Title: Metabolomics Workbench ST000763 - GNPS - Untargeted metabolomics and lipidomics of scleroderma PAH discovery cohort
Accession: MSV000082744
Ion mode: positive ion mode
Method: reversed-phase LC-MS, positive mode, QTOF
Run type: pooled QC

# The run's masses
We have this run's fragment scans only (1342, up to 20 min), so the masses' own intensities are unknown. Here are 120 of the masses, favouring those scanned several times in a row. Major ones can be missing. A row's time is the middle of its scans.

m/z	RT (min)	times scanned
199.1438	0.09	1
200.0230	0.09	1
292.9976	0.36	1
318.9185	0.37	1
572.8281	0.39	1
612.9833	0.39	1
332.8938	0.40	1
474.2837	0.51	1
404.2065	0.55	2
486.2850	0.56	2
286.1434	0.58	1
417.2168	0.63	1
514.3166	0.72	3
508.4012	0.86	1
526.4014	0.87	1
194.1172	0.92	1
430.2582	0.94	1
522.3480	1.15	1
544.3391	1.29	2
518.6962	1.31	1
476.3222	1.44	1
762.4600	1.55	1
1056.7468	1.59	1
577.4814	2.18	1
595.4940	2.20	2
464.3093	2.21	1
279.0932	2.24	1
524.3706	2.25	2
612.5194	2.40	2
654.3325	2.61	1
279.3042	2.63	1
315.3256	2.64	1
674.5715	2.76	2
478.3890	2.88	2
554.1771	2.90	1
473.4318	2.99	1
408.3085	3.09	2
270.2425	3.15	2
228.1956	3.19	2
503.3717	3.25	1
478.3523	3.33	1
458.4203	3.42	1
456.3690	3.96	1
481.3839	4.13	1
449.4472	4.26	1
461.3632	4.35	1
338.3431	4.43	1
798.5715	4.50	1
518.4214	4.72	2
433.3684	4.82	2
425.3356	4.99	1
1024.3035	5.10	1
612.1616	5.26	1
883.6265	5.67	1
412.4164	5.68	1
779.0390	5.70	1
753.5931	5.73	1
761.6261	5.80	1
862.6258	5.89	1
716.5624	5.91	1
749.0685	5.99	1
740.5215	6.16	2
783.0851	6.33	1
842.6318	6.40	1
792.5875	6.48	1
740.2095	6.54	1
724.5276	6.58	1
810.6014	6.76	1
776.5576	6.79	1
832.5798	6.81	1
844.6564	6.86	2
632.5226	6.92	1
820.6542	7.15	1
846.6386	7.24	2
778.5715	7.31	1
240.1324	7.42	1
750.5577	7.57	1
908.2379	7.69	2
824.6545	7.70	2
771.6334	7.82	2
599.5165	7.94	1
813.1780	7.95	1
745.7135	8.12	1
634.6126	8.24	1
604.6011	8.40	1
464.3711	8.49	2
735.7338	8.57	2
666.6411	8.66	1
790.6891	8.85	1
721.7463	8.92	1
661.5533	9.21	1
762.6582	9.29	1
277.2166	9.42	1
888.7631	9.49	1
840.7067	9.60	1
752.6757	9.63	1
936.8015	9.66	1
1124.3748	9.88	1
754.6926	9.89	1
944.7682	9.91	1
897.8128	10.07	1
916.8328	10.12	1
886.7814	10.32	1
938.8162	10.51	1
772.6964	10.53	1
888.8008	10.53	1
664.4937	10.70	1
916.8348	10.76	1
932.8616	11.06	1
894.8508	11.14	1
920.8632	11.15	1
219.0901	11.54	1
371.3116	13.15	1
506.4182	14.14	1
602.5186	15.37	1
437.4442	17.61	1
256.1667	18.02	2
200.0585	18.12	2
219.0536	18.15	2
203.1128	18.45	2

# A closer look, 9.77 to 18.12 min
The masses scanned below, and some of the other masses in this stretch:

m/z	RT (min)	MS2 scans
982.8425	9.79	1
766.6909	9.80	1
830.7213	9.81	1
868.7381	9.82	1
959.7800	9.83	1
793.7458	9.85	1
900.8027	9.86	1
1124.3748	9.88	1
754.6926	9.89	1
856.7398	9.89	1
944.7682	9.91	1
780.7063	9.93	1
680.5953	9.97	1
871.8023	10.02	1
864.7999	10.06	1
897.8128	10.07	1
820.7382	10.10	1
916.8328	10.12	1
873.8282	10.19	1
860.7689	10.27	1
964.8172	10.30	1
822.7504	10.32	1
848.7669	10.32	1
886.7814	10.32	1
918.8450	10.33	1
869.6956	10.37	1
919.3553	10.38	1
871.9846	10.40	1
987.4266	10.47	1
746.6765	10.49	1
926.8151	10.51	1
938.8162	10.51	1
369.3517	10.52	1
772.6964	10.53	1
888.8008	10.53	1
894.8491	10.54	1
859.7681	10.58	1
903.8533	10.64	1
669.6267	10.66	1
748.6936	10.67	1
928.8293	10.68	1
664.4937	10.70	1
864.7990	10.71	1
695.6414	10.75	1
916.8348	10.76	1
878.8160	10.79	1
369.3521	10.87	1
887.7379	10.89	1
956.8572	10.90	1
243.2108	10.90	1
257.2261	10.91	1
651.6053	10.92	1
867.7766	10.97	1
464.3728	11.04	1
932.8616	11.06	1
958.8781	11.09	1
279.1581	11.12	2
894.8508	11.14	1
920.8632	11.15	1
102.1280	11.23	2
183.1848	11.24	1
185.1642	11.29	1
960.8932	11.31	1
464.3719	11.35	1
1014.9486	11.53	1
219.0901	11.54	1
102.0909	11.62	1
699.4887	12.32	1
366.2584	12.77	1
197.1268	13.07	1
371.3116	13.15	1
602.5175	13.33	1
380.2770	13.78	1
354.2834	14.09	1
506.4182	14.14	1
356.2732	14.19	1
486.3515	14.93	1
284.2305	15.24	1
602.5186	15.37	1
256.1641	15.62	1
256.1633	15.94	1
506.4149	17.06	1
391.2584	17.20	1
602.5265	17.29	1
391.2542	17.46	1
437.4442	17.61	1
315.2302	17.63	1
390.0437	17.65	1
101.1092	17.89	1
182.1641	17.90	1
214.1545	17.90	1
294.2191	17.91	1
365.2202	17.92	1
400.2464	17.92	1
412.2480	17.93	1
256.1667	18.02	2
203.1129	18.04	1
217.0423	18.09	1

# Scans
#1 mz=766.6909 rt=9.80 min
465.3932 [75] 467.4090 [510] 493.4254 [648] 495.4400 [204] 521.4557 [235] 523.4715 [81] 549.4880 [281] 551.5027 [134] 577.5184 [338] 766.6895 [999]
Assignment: Lipid: TG 44:1 (C47H88O6, [M+NH4]+).
Assigned peaks:
m/z 465.3932 C29H53O4+
m/z 467.4090 C29H55O4+
m/z 493.4254 C31H57O4+
m/z 495.4400 C31H59O4+
m/z 521.4557 C33H61O4+
m/z 523.4715 C33H63O4+
m/z 549.4880 C35H65O4+
m/z 551.5027 C35H67O4+
m/z 577.5184 C37H69O4+ loss of C10H23NO2
m/z 766.6895 precursor

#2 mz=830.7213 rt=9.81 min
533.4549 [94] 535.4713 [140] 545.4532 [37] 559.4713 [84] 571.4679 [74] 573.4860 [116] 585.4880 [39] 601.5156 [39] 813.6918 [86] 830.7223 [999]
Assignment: Lipid: TG 49:4 (C52H92O6, [M+NH4]+).
Assigned peaks:
m/z 533.4549 C34H61O4+
m/z 535.4713 C34H63O4+
m/z 545.4532 C35H61O4+
m/z 559.4713 C36H63O4+
m/z 573.4860 C37H65O4+
m/z 585.4880 C38H65O4+
m/z 601.5156 C39H69O4+
m/z 813.6918 C52H93O6+ loss of NH3
m/z 830.7223 precursor

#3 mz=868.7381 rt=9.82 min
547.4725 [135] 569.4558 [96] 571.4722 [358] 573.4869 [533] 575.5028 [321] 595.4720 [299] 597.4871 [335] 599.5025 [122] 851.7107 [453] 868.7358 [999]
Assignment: triacylglycerol; TG 52:6; C55H94O6; [M+NH4]+.
Assigned peaks:
m/z 547.4725 C35H63O4+
m/z 569.4558 C37H61O4+
m/z 571.4722 C37H63O4+
m/z 573.4869 C37H65O4+
m/z 575.5028 C37H67O4+
m/z 595.4720 C39H63O4+
m/z 597.4871 C39H65O4+
m/z 599.5025 C39H67O4+
m/z 851.7107 C55H95O6+ loss of NH3
m/z 868.7358 precursor

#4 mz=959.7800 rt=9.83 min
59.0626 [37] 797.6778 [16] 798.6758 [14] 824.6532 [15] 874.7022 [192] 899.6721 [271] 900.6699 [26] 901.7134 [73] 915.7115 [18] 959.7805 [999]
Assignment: Ion formula probably C61H103N2O6+. Another ion of the same compound would help confirm this.

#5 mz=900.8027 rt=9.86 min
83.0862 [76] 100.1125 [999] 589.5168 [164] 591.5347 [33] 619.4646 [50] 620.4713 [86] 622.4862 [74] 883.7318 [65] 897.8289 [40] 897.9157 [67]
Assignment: Composition C57H106NO6+; not identified further.
Assigned peaks:
m/z 83.0862 C6H11+
m/z 589.5168 C38H69O4+

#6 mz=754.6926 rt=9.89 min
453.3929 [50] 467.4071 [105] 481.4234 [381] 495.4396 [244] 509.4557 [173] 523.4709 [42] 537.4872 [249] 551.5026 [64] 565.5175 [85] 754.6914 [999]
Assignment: Lipid: TG 43:0 (C46H88O6, [M+NH4]+).
Assigned peaks:
m/z 453.3929 C28H53O4+
m/z 467.4071 C29H55O4+
m/z 481.4234 C30H57O4+
m/z 495.4396 C31H59O4+
m/z 509.4557 C32H61O4+
m/z 523.4709 C33H63O4+
m/z 537.4872 C34H65O4+
m/z 551.5026 C35H67O4+
m/z 565.5175 C36H69O4+ loss of C10H23NO2
m/z 754.6914 precursor

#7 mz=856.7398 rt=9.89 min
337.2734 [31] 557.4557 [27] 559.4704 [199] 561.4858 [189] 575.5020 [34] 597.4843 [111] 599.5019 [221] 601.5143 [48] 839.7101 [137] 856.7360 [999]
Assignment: Lipid: TG 51:5 (C54H94O6, [M+NH4]+).
Assigned peaks:
m/z 337.2734 C21H37O3+
m/z 557.4557 C36H61O4+
m/z 559.4704 C36H63O4+
m/z 561.4858 C36H65O4+
m/z 575.5020 C37H67O4+
m/z 597.4843 C39H65O4+
m/z 599.5019 C39H67O4+
m/z 839.7101 C54H95O6+ loss of NH3
m/z 856.7360 precursor

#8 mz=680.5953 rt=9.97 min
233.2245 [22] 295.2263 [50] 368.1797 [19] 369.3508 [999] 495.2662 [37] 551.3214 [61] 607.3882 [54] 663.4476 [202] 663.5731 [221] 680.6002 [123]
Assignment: C45H78NO3+; most likely C45H74O3 as [M+NH4]+. No structure assigned. Class: Steroids and steroid derivatives.
Assigned peaks:
m/z 295.2263 C18H31O3+
m/z 369.3508 C27H45+
m/z 663.5731 C45H75O3+ loss of NH3
m/z 680.6002 precursor

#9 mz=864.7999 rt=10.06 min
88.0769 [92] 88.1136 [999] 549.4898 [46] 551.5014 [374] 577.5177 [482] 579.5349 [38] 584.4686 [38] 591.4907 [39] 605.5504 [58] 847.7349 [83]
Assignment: Ion formula probably C54H106NO6+. A better scan would help confirm this.

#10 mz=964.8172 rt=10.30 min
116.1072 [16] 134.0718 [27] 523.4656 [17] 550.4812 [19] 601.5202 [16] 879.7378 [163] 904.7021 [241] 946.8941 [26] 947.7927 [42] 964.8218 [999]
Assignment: Losses from the precursor: NH3 to 947.7927.

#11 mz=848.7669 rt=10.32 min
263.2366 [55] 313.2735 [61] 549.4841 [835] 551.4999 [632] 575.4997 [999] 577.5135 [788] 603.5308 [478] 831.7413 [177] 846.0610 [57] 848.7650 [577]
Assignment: Level 3: TG 50:2 | C53H98O6 | [M+NH4]+.
Assigned peaks:
m/z 263.2366 C18H31O+
m/z 313.2735 C19H37O3+
m/z 549.4841 C35H65O4+
m/z 551.4999 C35H67O4+
m/z 575.4997 C37H67O4+
m/z 603.5308 C39H71O4+
m/z 831.7413 C53H99O6+ loss of NH3
m/z 848.7650 precursor

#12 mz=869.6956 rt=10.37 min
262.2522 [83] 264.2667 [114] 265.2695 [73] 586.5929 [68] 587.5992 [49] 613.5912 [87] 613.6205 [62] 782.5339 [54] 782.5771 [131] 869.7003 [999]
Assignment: Comes out with scan 11, and the two masses fit one molecule, C53H98O6, as [M+NH4]+ there and [M+K]+ here. That would make the ion C53H98KO6+.

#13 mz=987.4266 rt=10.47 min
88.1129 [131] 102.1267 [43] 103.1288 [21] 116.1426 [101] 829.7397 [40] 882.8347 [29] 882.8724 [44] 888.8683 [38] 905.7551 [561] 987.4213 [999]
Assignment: Small ions: 116.1426 C7H18N+, 102.1267 C6H16N+, 88.1129 C5H14N+.

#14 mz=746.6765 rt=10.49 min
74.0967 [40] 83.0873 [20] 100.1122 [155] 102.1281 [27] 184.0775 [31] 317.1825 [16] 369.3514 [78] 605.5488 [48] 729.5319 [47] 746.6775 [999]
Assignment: Ion formula probably C51H88NO2+.
Assigned peaks:
m/z 369.3514 C27H45+
m/z 746.6775 precursor

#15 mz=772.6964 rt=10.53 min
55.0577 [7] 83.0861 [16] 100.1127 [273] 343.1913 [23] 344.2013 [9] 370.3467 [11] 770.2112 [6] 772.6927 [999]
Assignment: Small ions: 100.1127 C6H14N+, 83.0861 C6H11+.

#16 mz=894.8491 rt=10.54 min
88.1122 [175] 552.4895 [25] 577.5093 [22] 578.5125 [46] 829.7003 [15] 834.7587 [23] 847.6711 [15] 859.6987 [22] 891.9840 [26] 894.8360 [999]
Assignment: Ion formula probably C56H112NO6+. A better scan would help confirm this.

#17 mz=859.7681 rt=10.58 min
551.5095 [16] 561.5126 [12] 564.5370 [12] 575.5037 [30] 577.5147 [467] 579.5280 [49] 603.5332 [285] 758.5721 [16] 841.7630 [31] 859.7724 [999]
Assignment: Ion formula probably C55H103O6+. A better scan would help confirm this.

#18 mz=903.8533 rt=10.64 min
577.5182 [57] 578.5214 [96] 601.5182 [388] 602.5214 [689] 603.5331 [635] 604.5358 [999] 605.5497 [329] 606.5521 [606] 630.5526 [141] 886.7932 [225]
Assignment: Ion formula probably C57H111N2O5+. Another ion of the same compound would help confirm this.

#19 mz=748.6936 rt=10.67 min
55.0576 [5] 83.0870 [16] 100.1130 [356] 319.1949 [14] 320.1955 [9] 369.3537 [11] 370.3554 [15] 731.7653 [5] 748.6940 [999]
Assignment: Ion formula probably C51H90NO2+.

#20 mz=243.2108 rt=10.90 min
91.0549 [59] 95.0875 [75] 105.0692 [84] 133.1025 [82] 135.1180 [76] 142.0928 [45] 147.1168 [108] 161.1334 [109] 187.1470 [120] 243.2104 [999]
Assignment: Ion formula probably C18H27+. A better scan would help confirm this.

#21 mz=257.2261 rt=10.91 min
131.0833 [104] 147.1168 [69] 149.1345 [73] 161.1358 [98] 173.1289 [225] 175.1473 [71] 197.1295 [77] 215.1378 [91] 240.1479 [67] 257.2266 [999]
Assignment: Composition C19H29+; not identified further. A better scan would help confirm this.

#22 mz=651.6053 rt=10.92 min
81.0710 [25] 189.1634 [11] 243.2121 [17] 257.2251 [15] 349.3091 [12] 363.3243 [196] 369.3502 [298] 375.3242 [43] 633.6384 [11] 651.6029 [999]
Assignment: A weak lead: CE 18:1, C45H78O2, [M+H]+.
Assigned peaks:
m/z 243.2121 C18H27+
m/z 257.2251 C19H29+
m/z 349.3091 C23H41O2+
m/z 363.3243 C24H43O2+
m/z 369.3502 C27H45+
m/z 375.3242 C25H43O2+
m/z 651.6029 precursor

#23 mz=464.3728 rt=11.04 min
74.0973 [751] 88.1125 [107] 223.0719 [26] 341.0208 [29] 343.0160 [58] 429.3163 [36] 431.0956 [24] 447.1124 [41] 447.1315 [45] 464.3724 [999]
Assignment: Ion formula probably C28H50NO4+. Class: Steroids and steroid derivatives.
Assigned peaks:
m/z 74.0973 C4H12N+
m/z 88.1125 C5H14N+
m/z 464.3724 precursor

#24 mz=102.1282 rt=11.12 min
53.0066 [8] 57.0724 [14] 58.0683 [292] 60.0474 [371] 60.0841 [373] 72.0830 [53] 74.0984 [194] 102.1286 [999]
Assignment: Ion formula probably C6H16N+. Much of the strong signal is not assigned to this ion.

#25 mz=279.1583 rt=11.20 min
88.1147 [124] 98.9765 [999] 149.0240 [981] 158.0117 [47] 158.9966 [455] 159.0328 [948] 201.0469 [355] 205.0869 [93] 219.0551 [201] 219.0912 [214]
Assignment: Probably not a sample metabolite as such: calcium adduct ion, CaC10H27N2O4+.

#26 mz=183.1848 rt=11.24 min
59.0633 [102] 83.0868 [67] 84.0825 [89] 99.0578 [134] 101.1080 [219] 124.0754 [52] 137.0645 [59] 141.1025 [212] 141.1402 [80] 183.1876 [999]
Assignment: Small ions: 101.1080 C5H13N2+.

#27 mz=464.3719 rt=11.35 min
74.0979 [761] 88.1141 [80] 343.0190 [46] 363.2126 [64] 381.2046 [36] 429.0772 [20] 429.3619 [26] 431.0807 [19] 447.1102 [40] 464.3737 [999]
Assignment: Ion formula probably C28H50NO4+. A better scan would help confirm this.

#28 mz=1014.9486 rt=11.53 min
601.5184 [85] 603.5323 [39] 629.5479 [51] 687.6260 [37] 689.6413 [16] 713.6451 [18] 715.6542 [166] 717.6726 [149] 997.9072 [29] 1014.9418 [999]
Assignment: Composition C65H124NO6+; not identified further. Class: Glycerolipids.
Assigned peaks:
m/z 601.5184 C39H69O4+
m/z 603.5323 C39H71O4+
m/z 629.5479 C41H73O4+
m/z 687.6260 C45H83O4+
m/z 689.6413 C45H85O4+
m/z 713.6451 C47H85O4+
m/z 717.6726 C47H89O4+
m/z 1014.9418 precursor

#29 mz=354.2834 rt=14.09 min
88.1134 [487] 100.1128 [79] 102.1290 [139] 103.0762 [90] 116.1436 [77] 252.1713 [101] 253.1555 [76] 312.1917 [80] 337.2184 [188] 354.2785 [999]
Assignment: Small ions: 116.1436 C7H18N+, 103.0762 C5H11O2+, 100.1128 C6H14N+.

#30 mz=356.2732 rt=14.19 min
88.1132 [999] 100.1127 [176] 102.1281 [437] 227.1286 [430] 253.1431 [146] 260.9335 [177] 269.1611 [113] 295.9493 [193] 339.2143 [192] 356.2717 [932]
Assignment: Small ions: 102.1281 C6H16N+, 100.1127 C6H14N+.

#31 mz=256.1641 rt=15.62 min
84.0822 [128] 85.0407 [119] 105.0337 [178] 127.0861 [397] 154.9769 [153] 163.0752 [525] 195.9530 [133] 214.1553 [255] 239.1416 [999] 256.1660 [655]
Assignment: Ion formula probably C12H22N3O3+.
Assigned peaks:
m/z 85.0407 C3H5N2O+ loss of C9H17NO2
m/z 105.0337 C7H5O+
m/z 127.0861 C6H11N2O+ loss of C6H11NO2
m/z 163.0752 C10H11O2+
m/z 214.1553 C10H20N3O2+ loss of C2H2O
m/z 256.1660 precursor

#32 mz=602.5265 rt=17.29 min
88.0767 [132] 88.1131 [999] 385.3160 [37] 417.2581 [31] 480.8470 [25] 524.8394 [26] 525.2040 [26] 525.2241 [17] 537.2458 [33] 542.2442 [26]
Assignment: Candidate ion formulas, none certain: C42H68NO+ 0.18; C35H73NO4P+ 0.17. Small ions: 88.1131 C5H14N+, 88.0767 C4H10NO+.

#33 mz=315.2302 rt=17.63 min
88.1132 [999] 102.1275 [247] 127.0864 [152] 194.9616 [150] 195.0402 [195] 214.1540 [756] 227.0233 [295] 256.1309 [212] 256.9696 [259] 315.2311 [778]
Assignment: Small ions: 102.1275 C6H16N+.

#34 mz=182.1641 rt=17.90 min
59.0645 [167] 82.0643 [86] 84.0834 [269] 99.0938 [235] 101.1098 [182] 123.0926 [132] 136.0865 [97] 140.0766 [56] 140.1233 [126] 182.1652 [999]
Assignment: Ion formula probably C10H20N3+. A better scan would help confirm this.

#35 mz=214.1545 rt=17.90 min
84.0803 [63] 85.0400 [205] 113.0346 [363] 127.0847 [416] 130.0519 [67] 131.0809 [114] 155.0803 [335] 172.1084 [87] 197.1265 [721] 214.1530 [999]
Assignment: Losses from the precursor: C3H6 to 172.1084, C3H9N to 155.0803. Small ions: 131.0809 C5H11N2O2+, 85.0400 C3H5N2O+, 84.0803 C5H10N+.

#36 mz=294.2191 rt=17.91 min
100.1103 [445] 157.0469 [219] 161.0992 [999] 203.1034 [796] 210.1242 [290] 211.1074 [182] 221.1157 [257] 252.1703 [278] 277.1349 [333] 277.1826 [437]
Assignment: Unassigned.

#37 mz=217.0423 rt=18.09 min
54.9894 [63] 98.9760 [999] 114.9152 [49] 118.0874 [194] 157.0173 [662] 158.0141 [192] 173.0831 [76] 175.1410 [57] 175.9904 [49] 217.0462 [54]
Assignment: Probably not a sample metabolite as such: iron adduct ion, FeC10H13N2+.

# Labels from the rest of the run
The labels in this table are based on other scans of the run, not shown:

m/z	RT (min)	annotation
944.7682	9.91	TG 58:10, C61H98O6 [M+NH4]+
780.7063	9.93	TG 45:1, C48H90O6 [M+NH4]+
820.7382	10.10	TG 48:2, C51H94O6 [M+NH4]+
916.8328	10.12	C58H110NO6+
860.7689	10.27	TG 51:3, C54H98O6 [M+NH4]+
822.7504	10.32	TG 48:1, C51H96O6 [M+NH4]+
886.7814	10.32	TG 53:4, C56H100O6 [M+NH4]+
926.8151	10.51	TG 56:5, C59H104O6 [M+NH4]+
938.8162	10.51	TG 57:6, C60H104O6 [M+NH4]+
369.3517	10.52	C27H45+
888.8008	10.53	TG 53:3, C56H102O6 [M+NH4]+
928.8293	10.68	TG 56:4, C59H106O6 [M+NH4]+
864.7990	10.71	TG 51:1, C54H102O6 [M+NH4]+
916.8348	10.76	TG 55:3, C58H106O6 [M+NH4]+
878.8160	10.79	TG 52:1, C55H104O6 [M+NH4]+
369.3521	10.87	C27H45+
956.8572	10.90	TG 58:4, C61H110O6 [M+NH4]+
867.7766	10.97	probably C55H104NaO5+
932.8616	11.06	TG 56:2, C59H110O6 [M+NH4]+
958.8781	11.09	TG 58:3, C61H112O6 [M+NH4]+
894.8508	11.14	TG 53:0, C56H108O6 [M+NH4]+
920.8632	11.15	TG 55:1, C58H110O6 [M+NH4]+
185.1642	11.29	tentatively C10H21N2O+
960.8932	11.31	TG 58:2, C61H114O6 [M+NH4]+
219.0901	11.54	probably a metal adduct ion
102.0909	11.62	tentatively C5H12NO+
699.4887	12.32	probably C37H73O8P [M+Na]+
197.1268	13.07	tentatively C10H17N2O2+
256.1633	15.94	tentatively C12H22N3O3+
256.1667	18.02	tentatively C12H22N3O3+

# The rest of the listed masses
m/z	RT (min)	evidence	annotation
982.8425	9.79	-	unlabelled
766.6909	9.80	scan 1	TG 44:1, C47H88O6 [M+NH4]+
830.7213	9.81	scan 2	TG 49:4, C52H92O6 [M+NH4]+
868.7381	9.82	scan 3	TG 52:6, C55H94O6 [M+NH4]+
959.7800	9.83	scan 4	tentatively C61H103N2O6+
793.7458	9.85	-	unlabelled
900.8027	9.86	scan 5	C57H106NO6+
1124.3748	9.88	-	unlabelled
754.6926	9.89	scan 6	TG 43:0, C46H88O6 [M+NH4]+
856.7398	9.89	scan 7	TG 51:5, C54H94O6 [M+NH4]+
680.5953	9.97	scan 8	probably C45H74O3 [M+NH4]+
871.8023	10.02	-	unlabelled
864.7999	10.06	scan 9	tentatively C54H106NO6+
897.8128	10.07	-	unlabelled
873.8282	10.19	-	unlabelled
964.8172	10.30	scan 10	unlabelled
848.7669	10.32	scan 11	TG 50:2, C53H98O6 [M+NH4]+
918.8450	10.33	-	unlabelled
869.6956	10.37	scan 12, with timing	probably [M+K]+ of the molecule that gives 848.7669 (TG 50:2)
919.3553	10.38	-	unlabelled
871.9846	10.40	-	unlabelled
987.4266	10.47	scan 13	unlabelled
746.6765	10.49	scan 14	tentatively C51H88NO2+
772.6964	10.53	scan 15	unlabelled
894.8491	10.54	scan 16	tentatively C56H112NO6+
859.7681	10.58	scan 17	tentatively C55H103O6+
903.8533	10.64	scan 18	tentatively C57H111N2O5+
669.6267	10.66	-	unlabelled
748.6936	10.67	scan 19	tentatively C51H90NO2+
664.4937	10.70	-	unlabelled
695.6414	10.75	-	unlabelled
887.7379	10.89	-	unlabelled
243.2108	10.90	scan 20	tentatively C18H27+
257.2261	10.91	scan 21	probably C19H29+
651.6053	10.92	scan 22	tentatively CE 18:1, C45H78O2 [M+H]+
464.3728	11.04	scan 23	tentatively C28H50NO4+
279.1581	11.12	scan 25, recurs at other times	probably a calcium adduct ion (perhaps background, or a peak's tail)
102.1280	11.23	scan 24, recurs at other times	tentatively C6H16N+ (the spectrum may be mixed) (perhaps background, or a peak's tail)
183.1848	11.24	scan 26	unlabelled
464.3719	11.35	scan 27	tentatively C28H50NO4+
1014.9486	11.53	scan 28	C65H124NO6+
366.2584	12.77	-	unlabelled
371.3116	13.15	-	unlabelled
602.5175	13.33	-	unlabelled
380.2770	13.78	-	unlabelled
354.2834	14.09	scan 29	unlabelled
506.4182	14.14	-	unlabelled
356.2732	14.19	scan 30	unlabelled
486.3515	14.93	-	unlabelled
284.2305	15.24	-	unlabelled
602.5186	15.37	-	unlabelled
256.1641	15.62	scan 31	tentatively C12H22N3O3+
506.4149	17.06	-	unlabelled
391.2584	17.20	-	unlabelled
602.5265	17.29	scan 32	unlabelled
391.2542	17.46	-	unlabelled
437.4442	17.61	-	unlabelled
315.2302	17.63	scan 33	unlabelled
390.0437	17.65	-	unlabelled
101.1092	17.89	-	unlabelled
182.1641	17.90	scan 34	tentatively C10H20N3+
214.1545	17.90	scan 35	unlabelled
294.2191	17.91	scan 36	unlabelled
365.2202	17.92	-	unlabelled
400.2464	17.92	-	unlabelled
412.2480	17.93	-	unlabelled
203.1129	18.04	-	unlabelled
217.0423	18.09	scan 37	probably an iron adduct ion

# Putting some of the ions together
- At 10.32 min, 2 masses probably come from one molecule, TG 50:2 (C53H98O6): 848.7669 [M+NH4]+ and 869.6956 [M+K]+.